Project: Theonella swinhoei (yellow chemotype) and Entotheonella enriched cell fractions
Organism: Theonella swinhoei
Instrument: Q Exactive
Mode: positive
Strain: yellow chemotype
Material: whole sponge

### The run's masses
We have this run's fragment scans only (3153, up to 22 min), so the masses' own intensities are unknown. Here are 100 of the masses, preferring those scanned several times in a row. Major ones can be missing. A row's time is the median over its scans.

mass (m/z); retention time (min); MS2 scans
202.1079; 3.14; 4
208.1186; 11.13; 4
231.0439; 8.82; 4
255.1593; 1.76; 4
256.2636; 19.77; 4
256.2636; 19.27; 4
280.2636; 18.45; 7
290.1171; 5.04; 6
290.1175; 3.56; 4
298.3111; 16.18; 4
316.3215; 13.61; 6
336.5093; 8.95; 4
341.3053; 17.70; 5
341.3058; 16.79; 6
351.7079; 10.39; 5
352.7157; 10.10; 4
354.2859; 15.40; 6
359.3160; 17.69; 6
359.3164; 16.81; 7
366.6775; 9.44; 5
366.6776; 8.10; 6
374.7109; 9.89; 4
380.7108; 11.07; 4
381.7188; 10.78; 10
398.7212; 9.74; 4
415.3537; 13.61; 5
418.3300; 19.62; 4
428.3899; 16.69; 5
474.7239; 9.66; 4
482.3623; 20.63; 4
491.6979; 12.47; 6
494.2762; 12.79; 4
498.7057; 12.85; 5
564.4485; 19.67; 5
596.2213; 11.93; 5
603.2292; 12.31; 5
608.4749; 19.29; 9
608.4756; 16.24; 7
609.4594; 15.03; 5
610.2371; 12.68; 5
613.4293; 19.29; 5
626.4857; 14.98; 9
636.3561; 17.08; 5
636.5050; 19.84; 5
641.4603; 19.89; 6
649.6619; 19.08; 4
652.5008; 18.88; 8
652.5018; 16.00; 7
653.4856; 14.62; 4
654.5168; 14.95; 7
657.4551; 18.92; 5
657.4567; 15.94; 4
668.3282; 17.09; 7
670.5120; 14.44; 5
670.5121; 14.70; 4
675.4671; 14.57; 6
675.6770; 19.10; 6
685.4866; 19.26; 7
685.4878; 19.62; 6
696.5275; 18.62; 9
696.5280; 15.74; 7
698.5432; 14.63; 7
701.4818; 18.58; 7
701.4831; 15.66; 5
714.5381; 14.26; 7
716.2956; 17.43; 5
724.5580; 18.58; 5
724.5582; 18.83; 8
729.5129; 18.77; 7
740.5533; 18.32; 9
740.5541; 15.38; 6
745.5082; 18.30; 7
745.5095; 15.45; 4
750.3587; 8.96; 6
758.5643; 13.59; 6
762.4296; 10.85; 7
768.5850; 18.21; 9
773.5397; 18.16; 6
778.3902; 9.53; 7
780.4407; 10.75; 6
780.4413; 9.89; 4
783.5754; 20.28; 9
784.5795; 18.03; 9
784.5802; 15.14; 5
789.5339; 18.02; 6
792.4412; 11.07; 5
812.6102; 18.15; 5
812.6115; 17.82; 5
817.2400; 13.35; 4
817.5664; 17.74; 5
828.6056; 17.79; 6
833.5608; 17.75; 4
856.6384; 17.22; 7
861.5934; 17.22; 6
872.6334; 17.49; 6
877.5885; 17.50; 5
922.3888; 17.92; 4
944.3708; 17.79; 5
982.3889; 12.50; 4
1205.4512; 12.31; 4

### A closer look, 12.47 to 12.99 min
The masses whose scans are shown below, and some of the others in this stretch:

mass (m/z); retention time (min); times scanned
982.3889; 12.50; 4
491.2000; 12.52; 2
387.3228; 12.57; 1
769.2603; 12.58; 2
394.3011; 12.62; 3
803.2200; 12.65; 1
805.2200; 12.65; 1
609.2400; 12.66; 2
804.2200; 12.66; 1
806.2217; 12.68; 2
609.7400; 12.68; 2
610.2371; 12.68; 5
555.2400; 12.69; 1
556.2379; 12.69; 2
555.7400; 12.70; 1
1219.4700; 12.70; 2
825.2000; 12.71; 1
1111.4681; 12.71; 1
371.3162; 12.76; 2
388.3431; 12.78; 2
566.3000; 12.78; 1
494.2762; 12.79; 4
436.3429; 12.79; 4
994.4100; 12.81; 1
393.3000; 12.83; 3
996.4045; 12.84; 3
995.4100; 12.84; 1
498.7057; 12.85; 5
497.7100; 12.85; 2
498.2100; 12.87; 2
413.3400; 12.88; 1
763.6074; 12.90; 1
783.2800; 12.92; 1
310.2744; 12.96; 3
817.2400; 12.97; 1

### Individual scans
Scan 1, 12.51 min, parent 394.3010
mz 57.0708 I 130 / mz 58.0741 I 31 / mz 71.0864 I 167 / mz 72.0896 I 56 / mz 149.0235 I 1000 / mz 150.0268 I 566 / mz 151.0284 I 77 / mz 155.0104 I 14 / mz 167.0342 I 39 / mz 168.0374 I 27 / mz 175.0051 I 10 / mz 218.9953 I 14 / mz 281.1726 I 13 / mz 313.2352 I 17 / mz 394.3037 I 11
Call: Ion formula C22H42NaO4+; adduct and structure open. What was isolated is the M+1 isotope of that ion.

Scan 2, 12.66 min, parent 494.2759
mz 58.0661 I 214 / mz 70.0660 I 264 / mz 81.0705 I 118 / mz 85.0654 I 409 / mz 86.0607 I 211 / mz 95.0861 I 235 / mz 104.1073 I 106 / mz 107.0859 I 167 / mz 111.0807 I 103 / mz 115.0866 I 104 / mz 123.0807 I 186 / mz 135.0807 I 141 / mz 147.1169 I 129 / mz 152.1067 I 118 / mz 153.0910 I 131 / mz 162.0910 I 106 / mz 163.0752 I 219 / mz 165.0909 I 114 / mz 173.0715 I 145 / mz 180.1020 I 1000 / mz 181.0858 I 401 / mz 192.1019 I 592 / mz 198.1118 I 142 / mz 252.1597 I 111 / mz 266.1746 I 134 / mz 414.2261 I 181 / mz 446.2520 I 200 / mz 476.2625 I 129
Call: Ion formula probably C26H40NO8+.
Peak assignments:
m/z 414.2261 C21H34O8+•
m/z 252.1597 C14H22NO3+
m/z 192.1019 C11H14NO2+
m/z 181.0858 C10H13O3+
m/z 180.1020 C10H14NO2+
m/z 165.0909 C10H13O2+
m/z 163.0752 C10H11O2+
m/z 162.0910 C10H12NO+
m/z 153.0910 C9H13O2+
m/z 152.1067 C9H14NO+
m/z 147.1169 C11H15+
m/z 135.0807 C9H11O+
m/z 123.0807 C8H11O+
m/z 111.0807 C7H11O+
m/z 107.0859 C8H11+
m/z 104.1073 C5H14NO+
m/z 95.0861 C7H11+
m/z 86.0607 C4H8NO+
m/z 85.0654 C5H9O+
m/z 81.0705 C6H9+
m/z 70.0660 C4H8N+
m/z 58.0661 C3H8N+

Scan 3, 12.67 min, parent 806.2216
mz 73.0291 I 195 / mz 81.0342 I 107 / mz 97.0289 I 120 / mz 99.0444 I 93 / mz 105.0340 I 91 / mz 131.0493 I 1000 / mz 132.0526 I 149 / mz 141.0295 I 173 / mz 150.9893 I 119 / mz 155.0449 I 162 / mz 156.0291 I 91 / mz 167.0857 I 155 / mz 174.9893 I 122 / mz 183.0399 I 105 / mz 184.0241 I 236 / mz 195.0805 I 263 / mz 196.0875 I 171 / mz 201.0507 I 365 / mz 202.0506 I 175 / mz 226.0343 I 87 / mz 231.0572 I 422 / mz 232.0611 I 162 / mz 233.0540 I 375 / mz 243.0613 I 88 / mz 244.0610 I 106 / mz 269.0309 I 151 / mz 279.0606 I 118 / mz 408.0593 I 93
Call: By mass alone: 141.0295 C5H5N2O3+, 99.0444 C5H7O2+, 97.0289 C5H5O2+, 81.0342 C5H5O+, 73.0291 C3H5O2+.

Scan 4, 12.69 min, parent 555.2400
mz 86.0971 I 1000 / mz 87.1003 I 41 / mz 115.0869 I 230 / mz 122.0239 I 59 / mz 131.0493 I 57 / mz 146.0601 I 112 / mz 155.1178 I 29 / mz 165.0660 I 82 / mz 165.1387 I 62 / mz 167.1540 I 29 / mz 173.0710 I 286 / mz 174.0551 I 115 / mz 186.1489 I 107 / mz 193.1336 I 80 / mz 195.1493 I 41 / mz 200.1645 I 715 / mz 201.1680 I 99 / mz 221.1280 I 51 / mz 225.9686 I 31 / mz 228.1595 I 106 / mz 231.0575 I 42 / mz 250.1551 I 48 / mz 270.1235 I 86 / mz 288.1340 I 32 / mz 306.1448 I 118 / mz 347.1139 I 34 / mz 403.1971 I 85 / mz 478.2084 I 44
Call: By mass alone: 165.1387 C10H17N2+, 115.0869 C5H11N2O+, 86.0971 C5H12N+.

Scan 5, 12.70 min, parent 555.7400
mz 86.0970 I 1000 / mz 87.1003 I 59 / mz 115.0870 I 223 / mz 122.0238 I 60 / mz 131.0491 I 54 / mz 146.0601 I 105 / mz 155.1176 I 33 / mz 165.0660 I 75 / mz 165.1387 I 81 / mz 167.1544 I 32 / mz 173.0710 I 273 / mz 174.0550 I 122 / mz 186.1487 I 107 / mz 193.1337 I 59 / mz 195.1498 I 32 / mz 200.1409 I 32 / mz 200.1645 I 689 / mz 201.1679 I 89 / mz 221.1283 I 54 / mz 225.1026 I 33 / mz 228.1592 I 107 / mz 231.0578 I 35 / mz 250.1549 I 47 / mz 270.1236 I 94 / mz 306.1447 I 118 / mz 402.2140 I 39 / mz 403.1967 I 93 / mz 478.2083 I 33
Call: By mass alone: 165.1387 C10H17N2+, 115.0870 C5H11N2O+, 86.0970 C5H12N+.

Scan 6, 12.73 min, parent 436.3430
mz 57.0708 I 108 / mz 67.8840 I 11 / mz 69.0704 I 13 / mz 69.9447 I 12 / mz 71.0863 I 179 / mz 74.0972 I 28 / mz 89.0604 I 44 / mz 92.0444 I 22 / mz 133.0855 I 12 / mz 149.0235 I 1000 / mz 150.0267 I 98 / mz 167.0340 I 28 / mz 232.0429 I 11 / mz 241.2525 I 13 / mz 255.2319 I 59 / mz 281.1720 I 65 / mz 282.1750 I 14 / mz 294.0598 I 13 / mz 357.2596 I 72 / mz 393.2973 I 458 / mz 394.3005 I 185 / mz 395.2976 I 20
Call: C26H46NO4+; most likely C26H42O4 as [M+NH4]+. No structure assigned. Class: Benzene and substituted derivatives.
Structure candidates for C26H42O4 [M+NH4]+, most likely first:
Dinonyl phthalate, CCCCCCCCCOC(=O)c1ccccc1C(=O)OCCCCCCCCC (0.10)
other (0.90)
Peak assignments:
m/z 255.2319 C16H31O2+
m/z 149.0235 C8H5O3+
m/z 71.0863 C5H11+
m/z 57.0708 C4H9+

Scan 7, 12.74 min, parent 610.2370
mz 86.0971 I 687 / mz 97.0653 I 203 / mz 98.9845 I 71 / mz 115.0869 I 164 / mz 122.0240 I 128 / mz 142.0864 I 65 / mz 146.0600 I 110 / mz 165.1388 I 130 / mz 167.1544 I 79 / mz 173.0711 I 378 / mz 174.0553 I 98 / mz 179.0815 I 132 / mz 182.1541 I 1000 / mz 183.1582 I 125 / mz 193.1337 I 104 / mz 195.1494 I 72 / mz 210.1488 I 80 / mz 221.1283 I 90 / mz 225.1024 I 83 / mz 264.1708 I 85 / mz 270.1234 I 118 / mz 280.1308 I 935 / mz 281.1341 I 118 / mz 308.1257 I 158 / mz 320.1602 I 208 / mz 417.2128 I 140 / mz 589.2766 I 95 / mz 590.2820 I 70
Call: By mass alone: 167.1544 C10H19N2+, 165.1388 C10H17N2+, 115.0869 C5H11N2O+, 97.0653 C6H9O+, 86.0971 C5H12N+. Tentative formulas, best first: C26H36N5O12+, score 0.08.

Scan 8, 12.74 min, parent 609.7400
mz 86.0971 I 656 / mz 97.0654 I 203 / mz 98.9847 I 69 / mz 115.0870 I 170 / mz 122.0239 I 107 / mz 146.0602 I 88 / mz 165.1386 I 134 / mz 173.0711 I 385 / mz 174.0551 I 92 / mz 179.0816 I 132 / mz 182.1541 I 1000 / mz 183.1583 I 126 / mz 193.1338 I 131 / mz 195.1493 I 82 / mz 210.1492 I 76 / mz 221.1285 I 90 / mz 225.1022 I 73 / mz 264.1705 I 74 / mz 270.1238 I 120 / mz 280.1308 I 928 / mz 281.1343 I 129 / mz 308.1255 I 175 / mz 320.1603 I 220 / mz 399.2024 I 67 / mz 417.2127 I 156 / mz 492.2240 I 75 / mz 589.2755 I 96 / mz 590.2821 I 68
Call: By mass alone: 165.1386 C10H17N2+, 115.0870 C5H11N2O+, 97.0654 C6H9O+, 86.0971 C5H12N+.

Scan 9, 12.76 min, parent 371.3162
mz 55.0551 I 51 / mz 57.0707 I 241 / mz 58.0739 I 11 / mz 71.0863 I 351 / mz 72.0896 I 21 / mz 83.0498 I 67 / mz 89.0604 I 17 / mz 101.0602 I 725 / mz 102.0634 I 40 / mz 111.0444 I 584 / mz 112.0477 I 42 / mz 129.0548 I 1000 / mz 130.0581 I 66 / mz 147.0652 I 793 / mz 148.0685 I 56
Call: Level 2: Di(2-ethylhexyl) adipate | C22H42O4 | [M+H]+ | C(CCCC(=O)OCC(CC)CCCC)C(=O)OCC(CC)CCCC. Belongs to Lipids and lipid-like molecules > Fatty Acyls.
Peak assignments:
m/z 147.0652 C6H11O4+
m/z 129.0548 C6H9O3+
m/z 111.0444 C6H7O2+
m/z 101.0602 C5H9O2+
m/z 83.0498 C5H7O+
m/z 71.0863 C5H11+
m/z 57.0707 C4H9+ from *CCCC
m/z 55.0551 C4H7+

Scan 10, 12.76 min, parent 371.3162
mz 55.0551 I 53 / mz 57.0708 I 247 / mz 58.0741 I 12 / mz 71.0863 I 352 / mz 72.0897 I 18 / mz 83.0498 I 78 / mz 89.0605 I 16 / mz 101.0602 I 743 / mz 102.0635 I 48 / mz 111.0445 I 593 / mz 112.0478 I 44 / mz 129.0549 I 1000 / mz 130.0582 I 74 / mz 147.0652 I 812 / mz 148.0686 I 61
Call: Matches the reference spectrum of Di(2-ethylhexyl) adipate. Formula C22H42O4, ion [M+H]+, structure CCCCC(CC)COC(=O)CCCCC(=O)OCC(CC)CCCC. Class: Lipids and lipid-like molecules / Fatty Acyls.
Peak assignments:
m/z 147.0652 C6H11O4+
m/z 129.0549 C6H9O3+
m/z 111.0445 C6H7O2+
m/z 101.0602 C5H9O2+
m/z 83.0498 C5H7O+
m/z 71.0863 C5H11+
m/z 57.0708 C4H9+ from *CCCC
m/z 55.0551 C4H7+

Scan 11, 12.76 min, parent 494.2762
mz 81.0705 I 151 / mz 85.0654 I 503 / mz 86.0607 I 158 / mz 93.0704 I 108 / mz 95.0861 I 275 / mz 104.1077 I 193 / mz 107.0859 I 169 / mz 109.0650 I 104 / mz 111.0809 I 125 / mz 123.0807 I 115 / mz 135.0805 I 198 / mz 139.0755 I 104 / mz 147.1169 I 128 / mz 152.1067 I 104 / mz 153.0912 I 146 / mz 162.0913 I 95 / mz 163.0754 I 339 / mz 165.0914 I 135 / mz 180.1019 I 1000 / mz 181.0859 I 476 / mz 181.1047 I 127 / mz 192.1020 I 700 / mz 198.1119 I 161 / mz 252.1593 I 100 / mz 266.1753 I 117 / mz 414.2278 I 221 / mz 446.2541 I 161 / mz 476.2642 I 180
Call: Ion formula probably C26H40NO8+.
Peak assignments:
m/z 476.2642 C26H38NO7+
m/z 446.2541 C25H36NO6+
m/z 414.2278 C24H32NO5+
m/z 266.1753 C15H24NO3+
m/z 252.1593 C14H22NO3+
m/z 192.1020 C11H14NO2+
m/z 181.0859 C10H13O3+
m/z 180.1019 C10H14NO2+
m/z 165.0914 C10H13O2+
m/z 163.0754 C10H11O2+
m/z 162.0913 C10H12NO+
m/z 153.0912 C9H13O2+
m/z 152.1067 C9H14NO+
m/z 147.1169 C11H15+
m/z 139.0755 C8H11O2+
m/z 135.0805 C9H11O+
m/z 123.0807 C8H11O+
m/z 111.0809 C7H11O+
m/z 109.0650 C7H9O+
m/z 107.0859 C8H11+
m/z 104.1077 C5H14NO+
m/z 95.0861 C7H11+
m/z 93.0704 C7H9+
m/z 86.0607 C4H8NO+
m/z 85.0654 C5H9O+
m/z 81.0705 C6H9+

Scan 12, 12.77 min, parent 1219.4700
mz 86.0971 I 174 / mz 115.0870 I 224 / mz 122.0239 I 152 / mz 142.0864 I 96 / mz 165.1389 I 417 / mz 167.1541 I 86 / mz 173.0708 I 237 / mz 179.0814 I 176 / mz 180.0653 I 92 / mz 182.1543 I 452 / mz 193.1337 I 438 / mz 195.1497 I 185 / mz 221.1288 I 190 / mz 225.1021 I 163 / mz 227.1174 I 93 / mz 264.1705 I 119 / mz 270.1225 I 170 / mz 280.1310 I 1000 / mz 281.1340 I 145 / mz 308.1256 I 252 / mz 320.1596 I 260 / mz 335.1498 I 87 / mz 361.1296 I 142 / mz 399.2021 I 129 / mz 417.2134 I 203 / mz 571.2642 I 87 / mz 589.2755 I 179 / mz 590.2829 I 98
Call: By mass alone: 165.1389 C10H17N2+, 115.0870 C5H11N2O+, 86.0971 C5H12N+.

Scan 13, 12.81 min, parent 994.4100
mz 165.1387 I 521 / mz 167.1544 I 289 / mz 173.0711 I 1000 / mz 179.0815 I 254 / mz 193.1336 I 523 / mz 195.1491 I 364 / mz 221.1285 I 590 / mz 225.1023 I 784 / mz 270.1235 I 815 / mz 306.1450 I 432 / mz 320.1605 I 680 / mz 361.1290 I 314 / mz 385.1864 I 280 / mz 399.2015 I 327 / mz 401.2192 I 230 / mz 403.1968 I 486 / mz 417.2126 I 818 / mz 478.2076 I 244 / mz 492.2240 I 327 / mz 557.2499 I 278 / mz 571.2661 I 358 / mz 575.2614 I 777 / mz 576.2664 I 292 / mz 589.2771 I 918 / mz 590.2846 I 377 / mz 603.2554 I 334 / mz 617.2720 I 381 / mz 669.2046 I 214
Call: By mass alone: 167.1544 C10H19N2+, 165.1387 C10H17N2+.

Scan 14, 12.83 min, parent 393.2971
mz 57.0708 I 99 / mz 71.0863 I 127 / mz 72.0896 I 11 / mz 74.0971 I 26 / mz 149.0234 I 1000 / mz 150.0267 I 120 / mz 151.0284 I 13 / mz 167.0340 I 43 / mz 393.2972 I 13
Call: Ion formula C22H42NaO4+; adduct and structure open.

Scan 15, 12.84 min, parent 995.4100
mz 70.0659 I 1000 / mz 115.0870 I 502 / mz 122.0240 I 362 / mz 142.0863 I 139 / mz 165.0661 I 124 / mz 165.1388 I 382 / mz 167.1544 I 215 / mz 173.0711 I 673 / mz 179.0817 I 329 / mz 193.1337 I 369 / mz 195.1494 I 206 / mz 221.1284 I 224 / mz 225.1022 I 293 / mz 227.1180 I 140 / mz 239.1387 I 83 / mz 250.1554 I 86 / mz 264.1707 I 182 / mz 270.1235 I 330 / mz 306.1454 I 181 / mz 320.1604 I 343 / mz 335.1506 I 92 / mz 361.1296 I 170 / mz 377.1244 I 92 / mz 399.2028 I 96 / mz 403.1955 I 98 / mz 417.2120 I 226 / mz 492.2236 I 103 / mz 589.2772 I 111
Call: By mass alone: 167.1544 C10H19N2+, 165.1388 C10H17N2+, 115.0870 C5H11N2O+, 70.0659 C4H8N+.

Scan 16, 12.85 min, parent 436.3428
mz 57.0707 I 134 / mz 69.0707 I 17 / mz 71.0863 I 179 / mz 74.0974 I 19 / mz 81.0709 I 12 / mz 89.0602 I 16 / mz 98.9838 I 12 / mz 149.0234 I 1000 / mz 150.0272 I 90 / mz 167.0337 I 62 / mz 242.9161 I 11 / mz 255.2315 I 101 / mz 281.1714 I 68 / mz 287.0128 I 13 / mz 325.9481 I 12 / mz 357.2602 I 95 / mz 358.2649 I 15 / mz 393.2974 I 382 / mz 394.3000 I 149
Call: C26H46NO4+; most likely C26H42O4 as [M+NH4]+. No structure assigned. Class: Benzene and substituted derivatives.
Structure candidates for C26H42O4 [M+NH4]+, most likely first:
Dinonyl phthalate, CCCCCCCCCOC(=O)c1ccccc1C(=O)OCCCCCCCCC (0.10)
other (0.90)
Peak assignments:
m/z 167.0337 C8H7O4+
m/z 149.0234 C8H5O3+
m/z 71.0863 C5H11+
m/z 57.0707 C4H9+

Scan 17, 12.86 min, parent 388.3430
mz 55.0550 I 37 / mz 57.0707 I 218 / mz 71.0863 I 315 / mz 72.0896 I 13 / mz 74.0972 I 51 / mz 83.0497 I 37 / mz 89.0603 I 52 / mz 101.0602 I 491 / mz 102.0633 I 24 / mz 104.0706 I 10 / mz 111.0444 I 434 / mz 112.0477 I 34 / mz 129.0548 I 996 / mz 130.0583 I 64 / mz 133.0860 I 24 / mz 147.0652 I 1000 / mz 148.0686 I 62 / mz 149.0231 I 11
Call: Ion formula C22H46NO4+; adduct and structure open. Class: Fatty Acyls.
Peak assignments:
m/z 147.0652 C6H11O4+
m/z 129.0548 C6H9O3+
m/z 111.0444 C6H7O2+
m/z 101.0602 C5H9O2+
m/z 71.0863 C5H11+
m/z 57.0707 C4H9+

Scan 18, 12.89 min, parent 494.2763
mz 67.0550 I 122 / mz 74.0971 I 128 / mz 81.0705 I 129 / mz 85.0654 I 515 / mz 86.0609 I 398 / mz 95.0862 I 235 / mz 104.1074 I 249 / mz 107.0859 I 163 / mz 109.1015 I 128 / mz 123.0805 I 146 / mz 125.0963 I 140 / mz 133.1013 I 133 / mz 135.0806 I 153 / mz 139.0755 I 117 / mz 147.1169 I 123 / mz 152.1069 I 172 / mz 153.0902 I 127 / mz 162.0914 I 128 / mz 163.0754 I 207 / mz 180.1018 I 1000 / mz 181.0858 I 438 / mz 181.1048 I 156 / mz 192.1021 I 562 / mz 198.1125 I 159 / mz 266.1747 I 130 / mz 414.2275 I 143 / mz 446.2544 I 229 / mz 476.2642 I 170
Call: Ion formula probably C26H40NO8+.
Peak assignments:
m/z 476.2642 C26H38NO7+
m/z 446.2544 C25H36NO6+
m/z 414.2275 C24H32NO5+
m/z 198.1125 C10H16NO3+
m/z 192.1021 C11H14NO2+
m/z 181.0858 C10H13O3+
m/z 180.1018 C10H14NO2+
m/z 163.0754 C10H11O2+
m/z 162.0914 C10H12NO+
m/z 152.1069 C9H14NO+
m/z 147.1169 C11H15+
m/z 139.0755 C8H11O2+
m/z 135.0806 C9H11O+
m/z 133.1013 C10H13+
m/z 125.0963 C8H13O+
m/z 123.0805 C8H11O+
m/z 109.1015 C8H13+
m/z 107.0859 C8H11+
m/z 104.1074 C5H14NO+
m/z 95.0862 C7H11+
m/z 86.0609 C4H8NO+
m/z 85.0654 C5H9O+
m/z 81.0705 C6H9+
m/z 74.0971 C4H12N+
m/z 67.0550 C5H7+

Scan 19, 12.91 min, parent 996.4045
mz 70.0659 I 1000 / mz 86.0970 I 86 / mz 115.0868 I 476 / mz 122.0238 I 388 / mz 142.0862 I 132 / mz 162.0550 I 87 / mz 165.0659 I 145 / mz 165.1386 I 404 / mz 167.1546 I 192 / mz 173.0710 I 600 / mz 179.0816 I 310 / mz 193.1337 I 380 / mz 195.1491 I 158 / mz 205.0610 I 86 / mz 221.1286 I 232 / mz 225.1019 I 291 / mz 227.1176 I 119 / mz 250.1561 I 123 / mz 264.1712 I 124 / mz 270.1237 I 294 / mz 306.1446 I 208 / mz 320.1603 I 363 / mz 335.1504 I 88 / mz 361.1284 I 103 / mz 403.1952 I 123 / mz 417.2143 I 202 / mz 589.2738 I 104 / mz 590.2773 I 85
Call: By mass alone: 167.1546 C10H19N2+, 165.1386 C10H17N2+, 115.0868 C5H11N2O+, 86.0970 C5H12N+, 70.0659 C4H8N+.

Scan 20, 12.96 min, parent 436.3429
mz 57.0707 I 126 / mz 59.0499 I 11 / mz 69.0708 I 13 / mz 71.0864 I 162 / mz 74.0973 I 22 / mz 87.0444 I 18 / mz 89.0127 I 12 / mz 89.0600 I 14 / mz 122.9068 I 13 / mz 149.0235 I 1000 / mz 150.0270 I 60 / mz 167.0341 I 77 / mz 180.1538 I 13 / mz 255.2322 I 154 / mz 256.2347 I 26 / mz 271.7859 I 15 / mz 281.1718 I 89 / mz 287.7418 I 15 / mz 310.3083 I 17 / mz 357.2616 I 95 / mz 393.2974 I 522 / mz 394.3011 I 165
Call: C26H46NO4+; most likely C26H42O4 as [M+NH4]+. No structure assigned. Class: Benzene and substituted derivatives.
Structure candidates for C26H42O4 [M+NH4]+, most likely first:
Dinonyl phthalate, CCCCCCCCCOC(=O)c1ccccc1C(=O)OCCCCCCCCC (0.10)
other (0.90)
Peak assignments:
m/z 255.2322 C16H31O2+
m/z 167.0341 C8H7O4+
m/z 149.0235 C8H5O3+
m/z 71.0864 C5H11+
m/z 57.0707 C4H9+

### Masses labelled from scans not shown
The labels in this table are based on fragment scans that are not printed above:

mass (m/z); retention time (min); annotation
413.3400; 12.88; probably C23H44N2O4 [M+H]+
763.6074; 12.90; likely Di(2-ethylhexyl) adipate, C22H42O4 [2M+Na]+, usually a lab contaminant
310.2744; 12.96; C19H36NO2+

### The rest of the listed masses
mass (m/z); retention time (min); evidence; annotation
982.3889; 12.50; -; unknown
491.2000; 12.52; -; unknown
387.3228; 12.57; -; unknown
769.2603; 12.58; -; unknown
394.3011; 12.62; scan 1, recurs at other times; perhaps an isotope peak of C22H42NaO4+ (perhaps background, or a peak's tail)
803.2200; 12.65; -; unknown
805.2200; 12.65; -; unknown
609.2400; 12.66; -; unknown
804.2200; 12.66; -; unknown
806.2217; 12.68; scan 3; unknown
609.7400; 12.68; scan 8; unknown
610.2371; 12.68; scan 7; unknown
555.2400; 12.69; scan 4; unknown
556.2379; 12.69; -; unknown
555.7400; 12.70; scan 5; unknown
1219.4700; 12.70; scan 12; unknown
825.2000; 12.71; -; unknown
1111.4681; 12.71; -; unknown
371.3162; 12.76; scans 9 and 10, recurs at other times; putatively Di(2-ethylhexyl) adipate, C22H42O4 [M+H]+, usually a lab contaminant (perhaps background, or a peak's tail)
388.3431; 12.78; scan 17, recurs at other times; C22H46NO4+ (perhaps background, or a peak's tail)
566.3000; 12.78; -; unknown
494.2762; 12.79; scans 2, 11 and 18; tentatively C26H40NO8+
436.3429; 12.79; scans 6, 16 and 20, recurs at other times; probably C26H42O4 [M+NH4]+ (perhaps background, or a peak's tail)
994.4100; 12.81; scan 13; unknown
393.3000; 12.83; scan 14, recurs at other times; probably C22H42NaO4+ (perhaps background, or a peak's tail)
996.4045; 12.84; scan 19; unknown
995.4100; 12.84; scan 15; unknown
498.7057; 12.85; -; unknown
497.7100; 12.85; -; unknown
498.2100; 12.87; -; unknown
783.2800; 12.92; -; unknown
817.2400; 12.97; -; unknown